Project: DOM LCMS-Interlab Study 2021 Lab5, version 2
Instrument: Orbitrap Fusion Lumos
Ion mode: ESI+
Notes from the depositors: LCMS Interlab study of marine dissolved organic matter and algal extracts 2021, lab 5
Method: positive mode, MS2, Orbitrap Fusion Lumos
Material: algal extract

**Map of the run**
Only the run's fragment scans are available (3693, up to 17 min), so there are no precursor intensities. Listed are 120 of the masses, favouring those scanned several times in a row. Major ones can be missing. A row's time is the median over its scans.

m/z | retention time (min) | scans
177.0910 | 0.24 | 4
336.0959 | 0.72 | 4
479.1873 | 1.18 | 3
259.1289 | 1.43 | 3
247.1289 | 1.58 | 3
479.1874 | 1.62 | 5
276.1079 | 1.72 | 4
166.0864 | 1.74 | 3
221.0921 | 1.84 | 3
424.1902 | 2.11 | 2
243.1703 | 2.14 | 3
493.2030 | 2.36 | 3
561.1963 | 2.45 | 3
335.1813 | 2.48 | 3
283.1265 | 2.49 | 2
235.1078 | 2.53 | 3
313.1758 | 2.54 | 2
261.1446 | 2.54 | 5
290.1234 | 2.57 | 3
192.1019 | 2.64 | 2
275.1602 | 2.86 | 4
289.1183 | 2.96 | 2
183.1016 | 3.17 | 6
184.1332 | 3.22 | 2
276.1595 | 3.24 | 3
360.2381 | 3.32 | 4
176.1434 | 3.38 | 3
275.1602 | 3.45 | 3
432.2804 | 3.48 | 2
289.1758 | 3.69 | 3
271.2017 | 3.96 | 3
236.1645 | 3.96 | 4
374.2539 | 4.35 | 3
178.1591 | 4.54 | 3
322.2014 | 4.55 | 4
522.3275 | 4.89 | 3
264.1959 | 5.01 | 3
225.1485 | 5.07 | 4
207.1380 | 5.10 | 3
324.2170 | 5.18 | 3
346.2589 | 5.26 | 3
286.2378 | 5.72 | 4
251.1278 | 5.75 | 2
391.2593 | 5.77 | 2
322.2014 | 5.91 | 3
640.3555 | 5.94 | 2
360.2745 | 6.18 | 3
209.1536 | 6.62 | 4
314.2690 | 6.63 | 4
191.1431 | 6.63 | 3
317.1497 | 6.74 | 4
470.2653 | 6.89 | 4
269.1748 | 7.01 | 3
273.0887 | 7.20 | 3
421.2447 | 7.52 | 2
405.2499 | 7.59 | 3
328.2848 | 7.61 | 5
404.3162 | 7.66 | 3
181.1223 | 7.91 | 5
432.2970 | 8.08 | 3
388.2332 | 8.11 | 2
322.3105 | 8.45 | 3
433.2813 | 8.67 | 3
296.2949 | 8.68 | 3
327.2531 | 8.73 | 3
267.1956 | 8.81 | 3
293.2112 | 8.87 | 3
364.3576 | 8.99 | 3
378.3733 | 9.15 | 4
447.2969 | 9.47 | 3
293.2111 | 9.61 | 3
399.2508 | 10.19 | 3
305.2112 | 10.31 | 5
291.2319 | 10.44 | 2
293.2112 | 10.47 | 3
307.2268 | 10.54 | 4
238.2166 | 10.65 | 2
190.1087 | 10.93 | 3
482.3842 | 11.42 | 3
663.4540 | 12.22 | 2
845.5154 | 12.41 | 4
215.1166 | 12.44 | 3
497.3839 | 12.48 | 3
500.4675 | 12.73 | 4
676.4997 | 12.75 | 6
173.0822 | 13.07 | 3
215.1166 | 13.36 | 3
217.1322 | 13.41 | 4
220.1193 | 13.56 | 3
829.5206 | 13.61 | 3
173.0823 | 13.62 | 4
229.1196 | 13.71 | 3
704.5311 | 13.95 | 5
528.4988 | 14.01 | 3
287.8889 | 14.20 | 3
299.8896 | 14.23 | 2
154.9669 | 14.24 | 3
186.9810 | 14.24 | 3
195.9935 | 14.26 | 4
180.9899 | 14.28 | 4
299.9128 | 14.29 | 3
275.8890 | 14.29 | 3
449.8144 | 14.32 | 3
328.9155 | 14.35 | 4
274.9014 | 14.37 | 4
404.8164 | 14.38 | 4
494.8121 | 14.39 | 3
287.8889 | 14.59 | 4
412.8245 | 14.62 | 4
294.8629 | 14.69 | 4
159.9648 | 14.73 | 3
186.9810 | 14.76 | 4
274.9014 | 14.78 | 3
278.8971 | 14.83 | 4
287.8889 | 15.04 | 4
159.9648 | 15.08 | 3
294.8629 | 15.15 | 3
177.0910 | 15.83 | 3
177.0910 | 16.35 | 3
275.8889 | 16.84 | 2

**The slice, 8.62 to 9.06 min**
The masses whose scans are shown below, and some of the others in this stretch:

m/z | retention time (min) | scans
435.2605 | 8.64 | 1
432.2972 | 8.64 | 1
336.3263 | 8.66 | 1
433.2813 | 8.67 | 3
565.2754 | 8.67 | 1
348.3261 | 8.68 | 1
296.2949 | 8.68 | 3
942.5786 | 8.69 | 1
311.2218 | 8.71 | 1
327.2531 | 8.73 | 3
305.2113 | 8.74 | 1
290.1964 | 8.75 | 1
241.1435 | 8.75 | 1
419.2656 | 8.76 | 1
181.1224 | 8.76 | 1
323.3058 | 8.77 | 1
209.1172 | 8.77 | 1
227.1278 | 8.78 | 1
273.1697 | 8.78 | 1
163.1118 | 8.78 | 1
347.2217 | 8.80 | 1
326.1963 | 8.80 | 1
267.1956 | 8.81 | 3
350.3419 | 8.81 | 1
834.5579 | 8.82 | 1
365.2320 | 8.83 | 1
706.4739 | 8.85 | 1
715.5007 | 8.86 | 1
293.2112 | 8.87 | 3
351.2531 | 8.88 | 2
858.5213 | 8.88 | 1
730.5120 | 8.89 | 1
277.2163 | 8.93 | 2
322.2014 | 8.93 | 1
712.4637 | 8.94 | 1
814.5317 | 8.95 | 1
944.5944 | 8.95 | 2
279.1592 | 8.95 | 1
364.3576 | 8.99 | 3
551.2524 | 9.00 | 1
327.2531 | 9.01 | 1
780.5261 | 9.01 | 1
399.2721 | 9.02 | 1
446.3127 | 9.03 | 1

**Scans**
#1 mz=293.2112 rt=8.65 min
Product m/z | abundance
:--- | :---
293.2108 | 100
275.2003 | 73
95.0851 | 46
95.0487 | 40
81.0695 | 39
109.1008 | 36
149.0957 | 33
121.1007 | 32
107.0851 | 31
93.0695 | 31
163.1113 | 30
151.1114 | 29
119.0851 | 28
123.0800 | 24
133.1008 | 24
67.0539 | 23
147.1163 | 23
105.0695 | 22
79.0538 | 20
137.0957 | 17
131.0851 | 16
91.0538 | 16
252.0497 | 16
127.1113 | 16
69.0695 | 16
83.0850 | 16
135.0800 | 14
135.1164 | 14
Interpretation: Ion formula C18H29O3+; adduct and structure open. Confidence 1.00. Likely class: Fatty Acyls.
Peaks:
  67.0539: C5H7+
  69.0695: C5H9+
  79.0538: C6H7+
  81.0695: C6H9+
  83.0850: C6H11+
  91.0538: C7H7+
  93.0695: C7H9+
  95.0487: C6H7O+
  95.0851: C7H11+
  105.0695: C8H9+
  107.0851: C8H11+
  109.1008: C8H13+
  119.0851: C9H11+
  121.1007: C9H13+
  123.0800: C8H11O+
  127.1113: C8H15O+
  131.0851: C10H11+
  133.1008: C10H13+
  135.0800: C9H11O+
  135.1164: C10H15+
  137.0957: C9H13O+
  147.1163: C11H15+
  149.0957: C10H13O+
  151.1114: C10H15O+
  163.1113: C11H15O+
  275.2003: C18H27O2+ loss of H2O
  293.2108: C18H29O3+ (precursor)

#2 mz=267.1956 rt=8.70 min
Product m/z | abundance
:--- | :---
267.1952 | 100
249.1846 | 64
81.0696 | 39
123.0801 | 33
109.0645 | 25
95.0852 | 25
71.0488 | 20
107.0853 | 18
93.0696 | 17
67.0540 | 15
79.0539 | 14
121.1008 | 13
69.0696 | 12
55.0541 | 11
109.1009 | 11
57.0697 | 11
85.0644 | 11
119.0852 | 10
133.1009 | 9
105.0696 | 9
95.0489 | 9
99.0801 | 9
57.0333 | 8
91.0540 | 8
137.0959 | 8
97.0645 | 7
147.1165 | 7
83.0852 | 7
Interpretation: C16H27O3+; most likely C16H26O3 as [M+H]+. No structure assigned. Confidence 0.84.
Peaks:
  55.0541: C4H7+
  57.0333: C3H5O+
  57.0697: C4H9+
  67.0540: C5H7+
  69.0696: C5H9+
  71.0488: C4H7O+
  79.0539: C6H7+
  81.0696: C6H9+
  83.0852: C6H11+
  85.0644: C5H9O+
  91.0540: C7H7+
  93.0696: C7H9+
  95.0489: C6H7O+
  95.0852: C7H11+
  97.0645: C6H9O+
  99.0801: C6H11O+
  105.0696: C8H9+
  107.0853: C8H11+
  109.0645: C7H9O+
  109.1009: C8H13+
  119.0852: C9H11+
  121.1008: C9H13+
  123.0801: C8H11O+
  133.1009: C10H13+
  137.0959: C9H13O+
  147.1165: C11H15+
  249.1846: C16H25O2+ loss of H2O
  267.1952: C16H27O3+ (precursor)

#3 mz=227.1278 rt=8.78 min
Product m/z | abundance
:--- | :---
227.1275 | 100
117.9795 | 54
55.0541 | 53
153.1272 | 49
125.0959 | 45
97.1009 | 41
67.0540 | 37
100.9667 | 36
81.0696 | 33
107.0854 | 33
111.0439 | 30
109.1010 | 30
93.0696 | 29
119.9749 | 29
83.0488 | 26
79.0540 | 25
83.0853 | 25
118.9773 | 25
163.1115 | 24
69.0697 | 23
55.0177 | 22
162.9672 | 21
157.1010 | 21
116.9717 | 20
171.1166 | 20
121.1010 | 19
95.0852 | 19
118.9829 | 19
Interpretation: C12H19O4+; most likely C12H18O4 as [M+H]+. No structure assigned. Confidence 0.84.
Peaks:
  55.0177: C3H3O+
  55.0541: C4H7+
  67.0540: C5H7+
  69.0697: C5H9+
  79.0540: C6H7+
  81.0696: C6H9+
  83.0488: C5H7O+
  83.0853: C6H11+
  93.0696: C7H9+
  95.0852: C7H11+
  97.1009: C7H13+
  107.0854: C8H11+
  109.1010: C8H13+
  111.0439: C6H7O2+
  121.1010: C9H13+
  125.0959: C8H13O+
  153.1272: C10H17O+ loss of C2H2O3
  163.1115: C11H15O+ loss of CH2O2 + H2O
  227.1275: C12H19O4+ (precursor)

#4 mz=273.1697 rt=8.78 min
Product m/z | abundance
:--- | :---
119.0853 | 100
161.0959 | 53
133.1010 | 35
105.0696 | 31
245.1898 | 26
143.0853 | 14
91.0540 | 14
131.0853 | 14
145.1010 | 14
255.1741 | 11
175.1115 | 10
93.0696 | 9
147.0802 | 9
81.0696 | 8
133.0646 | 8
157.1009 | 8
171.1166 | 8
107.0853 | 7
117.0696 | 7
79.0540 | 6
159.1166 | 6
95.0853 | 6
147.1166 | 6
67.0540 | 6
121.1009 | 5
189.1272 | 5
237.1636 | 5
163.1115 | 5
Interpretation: Ion formula C14H25O5+; adduct and structure open. Confidence 0.99.
Peaks:
  67.0540: C5H7+
  79.0540: C6H7+
  81.0696: C6H9+
  91.0540: C7H7+
  93.0696: C7H9+
  95.0853: C7H11+
  105.0696: C8H9+
  107.0853: C8H11+
  117.0696: C9H9+
  119.0853: C9H11+
  121.1009: C9H13+
  131.0853: C10H11+
  133.0646: C9H9O+
  133.1010: C10H13+
  143.0853: C11H11+
  145.1010: C11H13+
  147.0802: C10H11O+
  147.1166: C11H15+
  157.1009: C12H13+
  159.1166: C12H15+
  161.0959: C11H13O+
  163.1115: C11H15O+
  171.1166: C13H15+
  175.1115: C12H15O+
  189.1272: C13H17O+

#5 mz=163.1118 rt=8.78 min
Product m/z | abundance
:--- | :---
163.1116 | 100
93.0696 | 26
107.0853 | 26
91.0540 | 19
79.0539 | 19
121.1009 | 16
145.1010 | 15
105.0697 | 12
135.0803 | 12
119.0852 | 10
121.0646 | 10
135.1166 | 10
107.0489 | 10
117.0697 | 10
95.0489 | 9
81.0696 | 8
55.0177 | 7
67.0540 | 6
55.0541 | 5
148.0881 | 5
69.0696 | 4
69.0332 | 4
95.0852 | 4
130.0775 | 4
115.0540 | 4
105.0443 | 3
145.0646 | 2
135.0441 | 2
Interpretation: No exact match. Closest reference: Dihydrojasmonic Acid, CCCCCC1C(=O)CCC1CC(=O)O ([M+H-2H2O]+ 177.1274), shifted by -14.0157 (-CH2). Ion formula C11H15O+. The scaffold is a hypothesis.
Peaks:
  55.0177: C3H3O+
  55.0541: C4H7+
  67.0540: C5H7+ loss of C6H8O
  69.0332: C4H5O+ loss of C7H10
  69.0696: C5H9+ loss of C6H6O
  79.0539: C6H7+ loss of C5H8O
  81.0696: C6H9+ loss of C5H6O
  91.0540: C7H7+ loss of C4H8O
  93.0696: C7H9+ loss of C4H6O
  95.0489: C6H7O+ loss of C5H8
  95.0852: C7H11+ loss of C4H4O
  105.0697: C8H9+ loss of C3H6O
  107.0489: C7H7O+ loss of C4H8
  107.0853: C8H11+ loss of C3H4O
  117.0697: C9H9+ loss of C2H6O
  119.0852: C9H11+ loss of C2H4O
  121.0646: C8H9O+ loss of C3H6
  121.1009: C9H13+ loss of C2H2O
  130.0775: C10H10+•
  135.0803: C9H11O+ loss of C2H4
  135.1166: C10H15+ loss of CO
  145.1010: C11H13+ loss of H2O
  163.1116: C11H15O+ (precursor)

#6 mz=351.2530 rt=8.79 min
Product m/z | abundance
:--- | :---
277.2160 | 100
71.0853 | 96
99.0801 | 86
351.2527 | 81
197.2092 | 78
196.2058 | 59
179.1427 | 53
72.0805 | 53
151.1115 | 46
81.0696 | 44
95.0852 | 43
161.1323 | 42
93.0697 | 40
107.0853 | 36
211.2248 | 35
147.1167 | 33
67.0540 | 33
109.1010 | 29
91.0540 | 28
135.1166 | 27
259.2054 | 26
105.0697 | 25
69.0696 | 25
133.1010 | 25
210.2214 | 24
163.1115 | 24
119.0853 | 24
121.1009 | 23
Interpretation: Low-mass fragments fit 163.1115 C11H15O+, 161.1323 C12H17+, 151.1115 C10H15O+, 147.1167 C11H15+, 135.1166 C10H15+, 133.1010 C10H13+, 121.1009 C9H13+, 119.0853 C9H11+, 109.1010 C8H13+, 107.0853 C8H11+, 105.0697 C8H9+, 99.0801 C6H11O+, 95.0852 C7H11+, 93.0697 C7H9+, 91.0540 C7H7+, 81.0696 C6H9+, 72.0805 C4H10N+, 71.0853 C5H11+, 69.0696 C5H9+, 67.0540 C5H7+.

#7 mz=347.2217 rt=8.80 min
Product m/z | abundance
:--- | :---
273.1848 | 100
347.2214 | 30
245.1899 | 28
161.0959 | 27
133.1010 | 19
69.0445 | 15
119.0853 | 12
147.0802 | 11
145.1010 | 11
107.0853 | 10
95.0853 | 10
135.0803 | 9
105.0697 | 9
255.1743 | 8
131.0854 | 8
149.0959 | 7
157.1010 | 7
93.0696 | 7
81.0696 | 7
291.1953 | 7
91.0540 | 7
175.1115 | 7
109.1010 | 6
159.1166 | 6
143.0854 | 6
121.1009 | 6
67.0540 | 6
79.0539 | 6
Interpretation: Ion formula C21H31O4+; adduct and structure open. Confidence 1.00.
Peaks:
  67.0540: C5H7+
  79.0539: C6H7+
  81.0696: C6H9+
  91.0540: C7H7+
  93.0696: C7H9+
  95.0853: C7H11+
  105.0697: C8H9+
  107.0853: C8H11+
  109.1010: C8H13+
  119.0853: C9H11+
  121.1009: C9H13+
  131.0854: C10H11+
  133.1010: C10H13+
  135.0803: C9H11O+
  143.0854: C11H11+
  145.1010: C11H13+
  147.0802: C10H11O+
  149.0959: C10H13O+
  157.1010: C12H13+
  159.1166: C12H15+
  161.0959: C11H13O+
  175.1115: C12H15O+
  245.1899: C17H25O+
  255.1743: C18H23O+ loss of C3H8O3
  273.1848: C18H25O2+ loss of C3H6O2
  291.1953: C18H27O3+ loss of C3H4O
  347.2214: C21H31O4+ (precursor)

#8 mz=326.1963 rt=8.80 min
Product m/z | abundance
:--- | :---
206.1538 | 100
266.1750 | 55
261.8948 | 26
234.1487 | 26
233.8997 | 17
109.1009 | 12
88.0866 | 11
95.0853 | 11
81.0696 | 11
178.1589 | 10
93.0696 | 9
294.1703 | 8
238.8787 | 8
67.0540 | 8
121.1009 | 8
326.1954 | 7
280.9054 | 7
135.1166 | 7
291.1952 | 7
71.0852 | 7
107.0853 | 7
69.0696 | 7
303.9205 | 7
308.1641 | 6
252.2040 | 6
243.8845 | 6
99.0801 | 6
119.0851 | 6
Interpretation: C17H28NO5+; most likely C17H27NO5 as [M+H]+. No structure assigned. Confidence 0.83.
Peaks:
  67.0540: C5H7+
  69.0696: C5H9+
  71.0852: C5H11+
  81.0696: C6H9+
  93.0696: C7H9+
  95.0853: C7H11+
  99.0801: C6H11O+
  107.0853: C8H11+
  109.1009: C8H13+
  119.0851: C9H11+
  121.1009: C9H13+
  135.1166: C10H15+
  178.1589: C12H20N+
  206.1538: C13H20NO+
  234.1487: C14H20NO2+ loss of C3H8O3
  266.1750: C15H24NO3+ loss of C2H4O2
  294.1703: C16H24NO4+ loss of CH4O
  326.1954: C17H28NO5+ (precursor)

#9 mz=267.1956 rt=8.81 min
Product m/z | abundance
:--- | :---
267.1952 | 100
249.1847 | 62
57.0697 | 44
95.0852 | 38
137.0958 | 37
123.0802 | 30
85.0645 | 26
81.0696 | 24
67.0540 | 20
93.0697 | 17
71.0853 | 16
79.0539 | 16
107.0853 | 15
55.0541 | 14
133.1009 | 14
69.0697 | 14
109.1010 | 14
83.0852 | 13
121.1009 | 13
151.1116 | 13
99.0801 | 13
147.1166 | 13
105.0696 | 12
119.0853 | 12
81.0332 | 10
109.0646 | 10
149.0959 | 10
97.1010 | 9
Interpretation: C16H27O3+; most likely C16H26O3 as [M+H]+. No structure assigned. Confidence 0.80.
Peaks:
  55.0541: C4H7+
  57.0697: C4H9+
  67.0540: C5H7+
  69.0697: C5H9+
  71.0853: C5H11+
  79.0539: C6H7+
  81.0332: C5H5O+
  81.0696: C6H9+
  83.0852: C6H11+
  85.0645: C5H9O+
  93.0697: C7H9+
  95.0852: C7H11+
  97.1010: C7H13+
  99.0801: C6H11O+
  105.0696: C8H9+
  107.0853: C8H11+
  109.0646: C7H9O+
  109.1010: C8H13+
  119.0853: C9H11+
  121.1009: C9H13+
  123.0802: C8H11O+
  133.1009: C10H13+
  137.0958: C9H13O+
  147.1166: C11H15+
  149.0959: C10H13O+
  151.1116: C10H15O+
  249.1847: C16H25O2+ loss of H2O
  267.1952: C16H27O3+ (precursor)
Possible structures for C16H26O3 [M+H]+ (probability):
  9-(5-propylfuran-2-yl)nonanoic acid, CCCc1ccc(CCCCCCCCC(=O)O)o1, p=0.16
  5-Butyl-2-furanoctanoic acid, CCCCc1ccc(CCCCCCCC(=O)O)o1, p=0.13
  none of these, p=0.71

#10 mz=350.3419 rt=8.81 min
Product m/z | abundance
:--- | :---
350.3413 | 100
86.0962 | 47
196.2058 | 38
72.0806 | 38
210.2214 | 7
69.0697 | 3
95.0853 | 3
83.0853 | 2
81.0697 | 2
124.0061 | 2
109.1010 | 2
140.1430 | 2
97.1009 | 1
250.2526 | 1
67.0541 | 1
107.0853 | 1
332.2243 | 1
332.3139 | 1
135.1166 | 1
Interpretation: Best ion formula, uncertain: C23H44NO+. Confidence 0.80.
Peaks:
  69.0697: C5H9+
  72.0806: C4H10N+
  83.0853: C6H11+
  86.0962: C5H12N+
  95.0853: C7H11+
  196.2058: C13H26N+
  210.2214: C14H28N+
  350.3413: C23H44NO+ (precursor)

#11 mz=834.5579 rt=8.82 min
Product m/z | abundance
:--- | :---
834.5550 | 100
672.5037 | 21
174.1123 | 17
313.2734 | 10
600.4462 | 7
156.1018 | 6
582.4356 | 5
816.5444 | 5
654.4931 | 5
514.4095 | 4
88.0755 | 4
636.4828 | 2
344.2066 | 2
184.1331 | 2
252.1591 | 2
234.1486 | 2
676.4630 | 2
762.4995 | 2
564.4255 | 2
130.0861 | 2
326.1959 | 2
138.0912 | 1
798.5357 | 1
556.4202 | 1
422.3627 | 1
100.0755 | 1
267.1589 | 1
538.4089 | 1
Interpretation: Neutral losses: H2O to 816.5444, C6H10O5 to 672.5037, C6H12O6 to 654.4931. Low-mass fragments fit 174.1123 C8H16NO3+, 156.1018 C8H14NO2+, 138.0912 C8H12NO+, 130.0861 C6H12NO2+, 88.0755 C4H10NO+.

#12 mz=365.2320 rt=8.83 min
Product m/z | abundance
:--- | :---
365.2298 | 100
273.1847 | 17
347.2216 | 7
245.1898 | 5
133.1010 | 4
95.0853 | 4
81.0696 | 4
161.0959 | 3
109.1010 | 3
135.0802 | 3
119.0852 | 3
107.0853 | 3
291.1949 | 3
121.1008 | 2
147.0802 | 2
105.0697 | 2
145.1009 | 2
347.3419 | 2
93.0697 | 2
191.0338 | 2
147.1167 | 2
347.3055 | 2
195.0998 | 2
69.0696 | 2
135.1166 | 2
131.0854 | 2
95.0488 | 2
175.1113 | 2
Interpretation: Ion formula C21H33O5+; adduct and structure open. Confidence 1.00.
Peaks:
  69.0696: C5H9+
  81.0696: C6H9+
  93.0697: C7H9+
  95.0488: C6H7O+
  95.0853: C7H11+
  105.0697: C8H9+
  107.0853: C8H11+
  109.1010: C8H13+
  119.0852: C9H11+
  121.1008: C9H13+
  131.0854: C10H11+
  133.1010: C10H13+
  135.0802: C9H11O+
  135.1166: C10H15+
  145.1009: C11H13+
  147.0802: C10H11O+
  147.1167: C11H15+
  161.0959: C11H13O+
  175.1113: C12H15O+
  191.0338: C10H7O4+
  245.1898: C17H25O+
  273.1847: C18H25O2+ loss of C3H8O3
  291.1949: C18H27O3+ loss of C3H6O2
  347.2216: C21H31O4+ loss of H2O
  365.2298: C21H33O5+ (precursor)

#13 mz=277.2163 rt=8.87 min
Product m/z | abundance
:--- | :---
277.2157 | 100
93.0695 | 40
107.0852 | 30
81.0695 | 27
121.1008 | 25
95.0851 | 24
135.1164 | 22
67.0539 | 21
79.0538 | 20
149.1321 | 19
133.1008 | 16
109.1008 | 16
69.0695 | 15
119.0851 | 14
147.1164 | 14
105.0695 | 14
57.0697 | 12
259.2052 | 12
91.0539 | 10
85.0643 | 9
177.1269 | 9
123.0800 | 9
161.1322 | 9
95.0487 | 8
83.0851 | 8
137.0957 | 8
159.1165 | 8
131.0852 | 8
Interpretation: Ion formula C18H29O2+; adduct and structure open. Confidence 1.00.
Peaks:
  57.0697: C4H9+
  67.0539: C5H7+
  69.0695: C5H9+
  79.0538: C6H7+
  81.0695: C6H9+
  83.0851: C6H11+
  85.0643: C5H9O+
  91.0539: C7H7+
  93.0695: C7H9+
  95.0487: C6H7O+
  95.0851: C7H11+
  105.0695: C8H9+
  107.0852: C8H11+
  109.1008: C8H13+
  119.0851: C9H11+
  121.1008: C9H13+
  123.0800: C8H11O+
  131.0852: C10H11+
  133.1008: C10H13+
  135.1164: C10H15+
  137.0957: C9H13O+
  147.1164: C11H15+
  149.1321: C11H17+
  159.1165: C12H15+
  161.1322: C12H17+
  177.1269: C12H17O+
  259.2052: C18H27O+ loss of H2O
  277.2157: C18H29O2+ (precursor)

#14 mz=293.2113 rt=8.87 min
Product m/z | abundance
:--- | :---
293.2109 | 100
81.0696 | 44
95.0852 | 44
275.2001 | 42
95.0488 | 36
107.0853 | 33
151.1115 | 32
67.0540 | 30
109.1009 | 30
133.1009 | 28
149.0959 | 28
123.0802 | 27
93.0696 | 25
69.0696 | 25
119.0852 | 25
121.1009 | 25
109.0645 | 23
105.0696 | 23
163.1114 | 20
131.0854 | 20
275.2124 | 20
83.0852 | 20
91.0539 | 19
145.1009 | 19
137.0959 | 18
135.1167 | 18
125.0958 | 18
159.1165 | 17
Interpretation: Ion formula C18H29O3+; adduct and structure open. Confidence 1.00. Likely class: Fatty Acyls.
Peaks:
  67.0540: C5H7+
  69.0696: C5H9+
  81.0696: C6H9+
  83.0852: C6H11+
  91.0539: C7H7+
  93.0696: C7H9+
  95.0488: C6H7O+
  95.0852: C7H11+
  105.0696: C8H9+
  107.0853: C8H11+
  109.0645: C7H9O+
  109.1009: C8H13+
  119.0852: C9H11+
  121.1009: C9H13+
  123.0802: C8H11O+
  125.0958: C8H13O+
  131.0854: C10H11+
  133.1009: C10H13+
  135.1167: C10H15+
  137.0959: C9H13O+
  145.1009: C11H13+
  149.0959: C10H13O+
  151.1115: C10H15O+
  159.1165: C12H15+
  163.1114: C11H15O+
  275.2001: C18H27O2+ loss of H2O
  293.2109: C18H29O3+ (precursor)

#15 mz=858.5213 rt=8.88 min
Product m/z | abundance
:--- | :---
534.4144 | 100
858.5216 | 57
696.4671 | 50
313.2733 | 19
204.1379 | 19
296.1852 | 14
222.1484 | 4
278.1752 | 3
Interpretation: Neutral losses: C6H10O5 to 696.4671, C12H20O10 to 534.4144.

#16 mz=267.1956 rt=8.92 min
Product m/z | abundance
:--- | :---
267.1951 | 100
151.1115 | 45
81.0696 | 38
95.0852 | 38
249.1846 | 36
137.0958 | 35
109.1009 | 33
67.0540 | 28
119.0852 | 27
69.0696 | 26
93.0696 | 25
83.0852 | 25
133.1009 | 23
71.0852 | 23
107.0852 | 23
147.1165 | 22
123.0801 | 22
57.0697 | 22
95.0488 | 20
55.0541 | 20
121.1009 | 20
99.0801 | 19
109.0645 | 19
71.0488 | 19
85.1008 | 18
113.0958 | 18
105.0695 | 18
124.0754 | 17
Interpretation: Ion formula C16H27O3+; adduct and structure open. Confidence 1.00.
Peaks:
  55.0541: C4H7+
  57.0697: C4H9+
  67.0540: C5H7+
  69.0696: C5H9+
  71.0488: C4H7O+
  71.0852: C5H11+
  81.0696: C6H9+
  83.0852: C6H11+
  85.1008: C6H13+
  93.0696: C7H9+
  95.0488: C6H7O+
  95.0852: C7H11+
  99.0801: C6H11O+
  105.0695: C8H9+
  107.0852: C8H11+
  109.0645: C7H9O+
  109.1009: C8H13+
  113.0958: C7H13O+
  119.0852: C9H11+
  121.1009: C9H13+
  123.0801: C8H11O+
  133.1009: C10H13+
  137.0958: C9H13O+
  147.1165: C11H15+
  151.1115: C10H15O+
  249.1846: C16H25O2+ loss of H2O
  267.1951: C16H27O3+ (precursor)

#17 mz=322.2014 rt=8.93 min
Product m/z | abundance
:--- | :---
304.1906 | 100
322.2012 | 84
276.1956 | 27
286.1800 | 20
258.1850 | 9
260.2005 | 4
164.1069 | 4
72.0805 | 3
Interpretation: C18H28NO4+; most likely C18H27NO4 as [M+H]+. No structure assigned. Confidence 0.99.
Peaks:
  258.1850: C17H24NO+ loss of CH2O2 + H2O
  260.2005: C17H26NO+ loss of CH2O3
  276.1956: C17H26NO2+ loss of CH2O2
  286.1800: C18H24NO2+ loss of 2 H2O
  304.1906: C18H26NO3+ loss of H2O
  322.2012: C18H28NO4+ (precursor)

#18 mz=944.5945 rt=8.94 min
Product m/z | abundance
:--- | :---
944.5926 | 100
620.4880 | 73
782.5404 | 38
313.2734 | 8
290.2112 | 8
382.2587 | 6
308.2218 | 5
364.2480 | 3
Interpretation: Neutral losses: C6H10O5 to 782.5404, C12H20O10 to 620.4880.

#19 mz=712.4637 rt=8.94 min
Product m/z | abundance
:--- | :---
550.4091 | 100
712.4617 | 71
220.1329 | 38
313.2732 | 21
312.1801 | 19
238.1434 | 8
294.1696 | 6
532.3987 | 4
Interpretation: Formula candidates: C38H66NO11+ 0.84. If C38H66NO11+: assigned ions: 550.4091 C32H56NO6+, 313.2732 C19H37O3+, 312.1801 C16H26NO5+, 294.1696 C16H24NO4+, 238.1434 C13H20NO3+, 220.1329 C13H18NO2+. Neutral losses: C6H10O5 to 550.4091.

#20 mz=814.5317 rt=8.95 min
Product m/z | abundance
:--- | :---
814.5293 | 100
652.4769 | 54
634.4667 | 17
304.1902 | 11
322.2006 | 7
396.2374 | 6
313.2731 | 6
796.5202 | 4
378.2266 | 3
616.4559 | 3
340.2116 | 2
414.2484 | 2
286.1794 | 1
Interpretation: Best ion formula, uncertain: C43H76NO13+. Confidence 0.54.
Peaks:
  304.1902: C18H26NO3+
  313.2731: C19H37O3+
  322.2006: C18H28NO4+
  378.2266: C21H32NO5+
  396.2374: C21H34NO6+
  616.4559: C37H62NO6+
  634.4667: C37H64NO7+
  652.4769: C37H66NO8+
  796.5202: C43H74NO12+ loss of H2O
  814.5293: C43H76NO13+ (precursor)

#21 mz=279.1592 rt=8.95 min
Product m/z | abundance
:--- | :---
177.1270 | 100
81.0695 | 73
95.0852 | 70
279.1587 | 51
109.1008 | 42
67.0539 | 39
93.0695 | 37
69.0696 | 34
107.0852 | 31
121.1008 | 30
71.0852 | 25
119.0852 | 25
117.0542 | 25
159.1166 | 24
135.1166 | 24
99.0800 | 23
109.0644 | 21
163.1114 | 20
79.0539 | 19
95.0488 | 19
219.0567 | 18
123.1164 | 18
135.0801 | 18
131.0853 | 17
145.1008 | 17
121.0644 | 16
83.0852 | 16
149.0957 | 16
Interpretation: Ion formula C16H23O4+; adduct and structure open. This scan alone may not settle the call. Confidence 0.97.
Peaks:
  67.0539: C5H7+
  69.0696: C5H9+
  71.0852: C5H11+
  79.0539: C6H7+
  81.0695: C6H9+
  83.0852: C6H11+
  93.0695: C7H9+
  95.0488: C6H7O+
  95.0852: C7H11+
  99.0800: C6H11O+
  107.0852: C8H11+
  109.0644: C7H9O+
  109.1008: C8H13+
  117.0542: C5H9O3+
  119.0852: C9H11+
  121.0644: C8H9O+
  121.1008: C9H13+
  123.1164: C9H15+
  131.0853: C10H11+
  135.0801: C9H11O+
  135.1166: C10H15+
  145.1008: C11H13+
  149.0957: C10H13O+
  159.1166: C12H15+
  163.1114: C11H15O+
  177.1270: C12H17O+
  279.1587: C16H23O4+ (precursor)

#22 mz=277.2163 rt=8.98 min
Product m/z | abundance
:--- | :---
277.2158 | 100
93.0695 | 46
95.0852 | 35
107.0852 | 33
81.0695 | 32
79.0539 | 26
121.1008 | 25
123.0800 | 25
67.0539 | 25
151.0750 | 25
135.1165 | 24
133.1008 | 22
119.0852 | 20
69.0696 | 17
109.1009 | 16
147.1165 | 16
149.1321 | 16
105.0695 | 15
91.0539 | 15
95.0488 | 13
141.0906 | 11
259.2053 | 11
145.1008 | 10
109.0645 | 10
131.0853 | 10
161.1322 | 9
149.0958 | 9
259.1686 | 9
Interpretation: Ion formula C18H29O2+; adduct and structure open. Confidence 1.00.
Peaks:
  67.0539: C5H7+
  69.0696: C5H9+
  79.0539: C6H7+
  81.0695: C6H9+
  91.0539: C7H7+
  93.0695: C7H9+
  95.0488: C6H7O+
  95.0852: C7H11+
  105.0695: C8H9+
  107.0852: C8H11+
  109.0645: C7H9O+
  109.1009: C8H13+
  119.0852: C9H11+
  121.1008: C9H13+
  123.0800: C8H11O+
  131.0853: C10H11+
  133.1008: C10H13+
  135.1165: C10H15+
  141.0906: C8H13O2+
  145.1008: C11H13+
  147.1165: C11H15+
  149.0958: C10H13O+
  149.1321: C11H17+
  151.0750: C9H11O2+
  161.1322: C12H17+
  259.2053: C18H27O+ loss of H2O
  277.2158: C18H29O2+ (precursor)

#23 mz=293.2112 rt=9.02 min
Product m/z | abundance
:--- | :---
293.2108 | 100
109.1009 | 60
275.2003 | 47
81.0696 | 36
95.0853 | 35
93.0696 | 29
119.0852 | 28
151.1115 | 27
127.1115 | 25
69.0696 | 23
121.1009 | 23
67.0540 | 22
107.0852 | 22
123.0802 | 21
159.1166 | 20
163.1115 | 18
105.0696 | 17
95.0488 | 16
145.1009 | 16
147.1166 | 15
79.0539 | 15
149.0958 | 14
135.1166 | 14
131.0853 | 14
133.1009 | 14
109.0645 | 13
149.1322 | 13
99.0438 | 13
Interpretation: Ion formula C18H29O3+; adduct and structure open. Confidence 1.00. Likely class: Fatty Acyls. Possibly formed in the source.
Peaks:
  67.0540: C5H7+
  69.0696: C5H9+
  79.0539: C6H7+
  81.0696: C6H9+
  93.0696: C7H9+
  95.0488: C6H7O+
  95.0853: C7H11+
  99.0438: C5H7O2+
  105.0696: C8H9+
  107.0852: C8H11+
  109.0645: C7H9O+
  109.1009: C8H13+
  119.0852: C9H11+
  121.1009: C9H13+
  123.0802: C8H11O+
  127.1115: C8H15O+
  131.0853: C10H11+
  133.1009: C10H13+
  135.1166: C10H15+
  145.1009: C11H13+
  147.1166: C11H15+
  149.0958: C10H13O+
  149.1322: C11H17+
  151.1115: C10H15O+
  159.1166: C12H15+
  163.1115: C11H15O+
  275.2003: C18H27O2+ loss of H2O
  293.2108: C18H29O3+ (precursor)

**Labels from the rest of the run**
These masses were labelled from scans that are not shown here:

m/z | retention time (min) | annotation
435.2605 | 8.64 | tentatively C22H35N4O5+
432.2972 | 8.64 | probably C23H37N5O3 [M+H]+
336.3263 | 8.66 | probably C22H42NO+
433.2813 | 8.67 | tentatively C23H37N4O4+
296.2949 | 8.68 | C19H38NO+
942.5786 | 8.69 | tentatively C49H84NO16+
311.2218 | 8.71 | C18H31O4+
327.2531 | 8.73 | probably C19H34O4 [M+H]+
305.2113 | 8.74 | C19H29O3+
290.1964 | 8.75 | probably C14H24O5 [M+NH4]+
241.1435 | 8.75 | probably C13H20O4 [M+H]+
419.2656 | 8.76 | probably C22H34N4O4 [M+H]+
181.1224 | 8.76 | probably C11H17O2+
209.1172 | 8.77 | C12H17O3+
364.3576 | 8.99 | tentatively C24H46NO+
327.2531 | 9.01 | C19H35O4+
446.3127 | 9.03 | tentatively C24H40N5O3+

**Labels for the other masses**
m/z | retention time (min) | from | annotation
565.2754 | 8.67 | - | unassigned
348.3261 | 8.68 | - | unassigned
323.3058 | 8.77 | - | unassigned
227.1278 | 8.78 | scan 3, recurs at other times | probably C12H18O4 [M+H]+ (perhaps background, or a peak's tail)
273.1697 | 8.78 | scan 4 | C14H25O5+
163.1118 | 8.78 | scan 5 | C11H15O+
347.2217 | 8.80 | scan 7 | C21H31O4+
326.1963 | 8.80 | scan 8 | probably C17H27NO5 [M+H]+
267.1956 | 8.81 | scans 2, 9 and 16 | probably C16H26O3 [M+H]+
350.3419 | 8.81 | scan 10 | tentatively C23H44NO+
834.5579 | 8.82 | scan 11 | unassigned
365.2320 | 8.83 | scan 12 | C21H33O5+
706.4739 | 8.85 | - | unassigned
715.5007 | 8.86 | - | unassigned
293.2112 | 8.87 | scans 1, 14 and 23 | C18H29O3+
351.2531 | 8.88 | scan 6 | unassigned
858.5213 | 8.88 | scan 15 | unassigned
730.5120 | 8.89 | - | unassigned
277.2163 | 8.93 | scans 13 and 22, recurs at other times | C18H29O2+ (perhaps background, or a peak's tail)
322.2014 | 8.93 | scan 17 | probably C18H27NO4 [M+H]+
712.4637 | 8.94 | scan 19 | unassigned
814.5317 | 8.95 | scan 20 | tentatively C43H76NO13+
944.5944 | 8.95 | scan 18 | unassigned
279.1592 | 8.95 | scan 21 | probably C16H23O4+
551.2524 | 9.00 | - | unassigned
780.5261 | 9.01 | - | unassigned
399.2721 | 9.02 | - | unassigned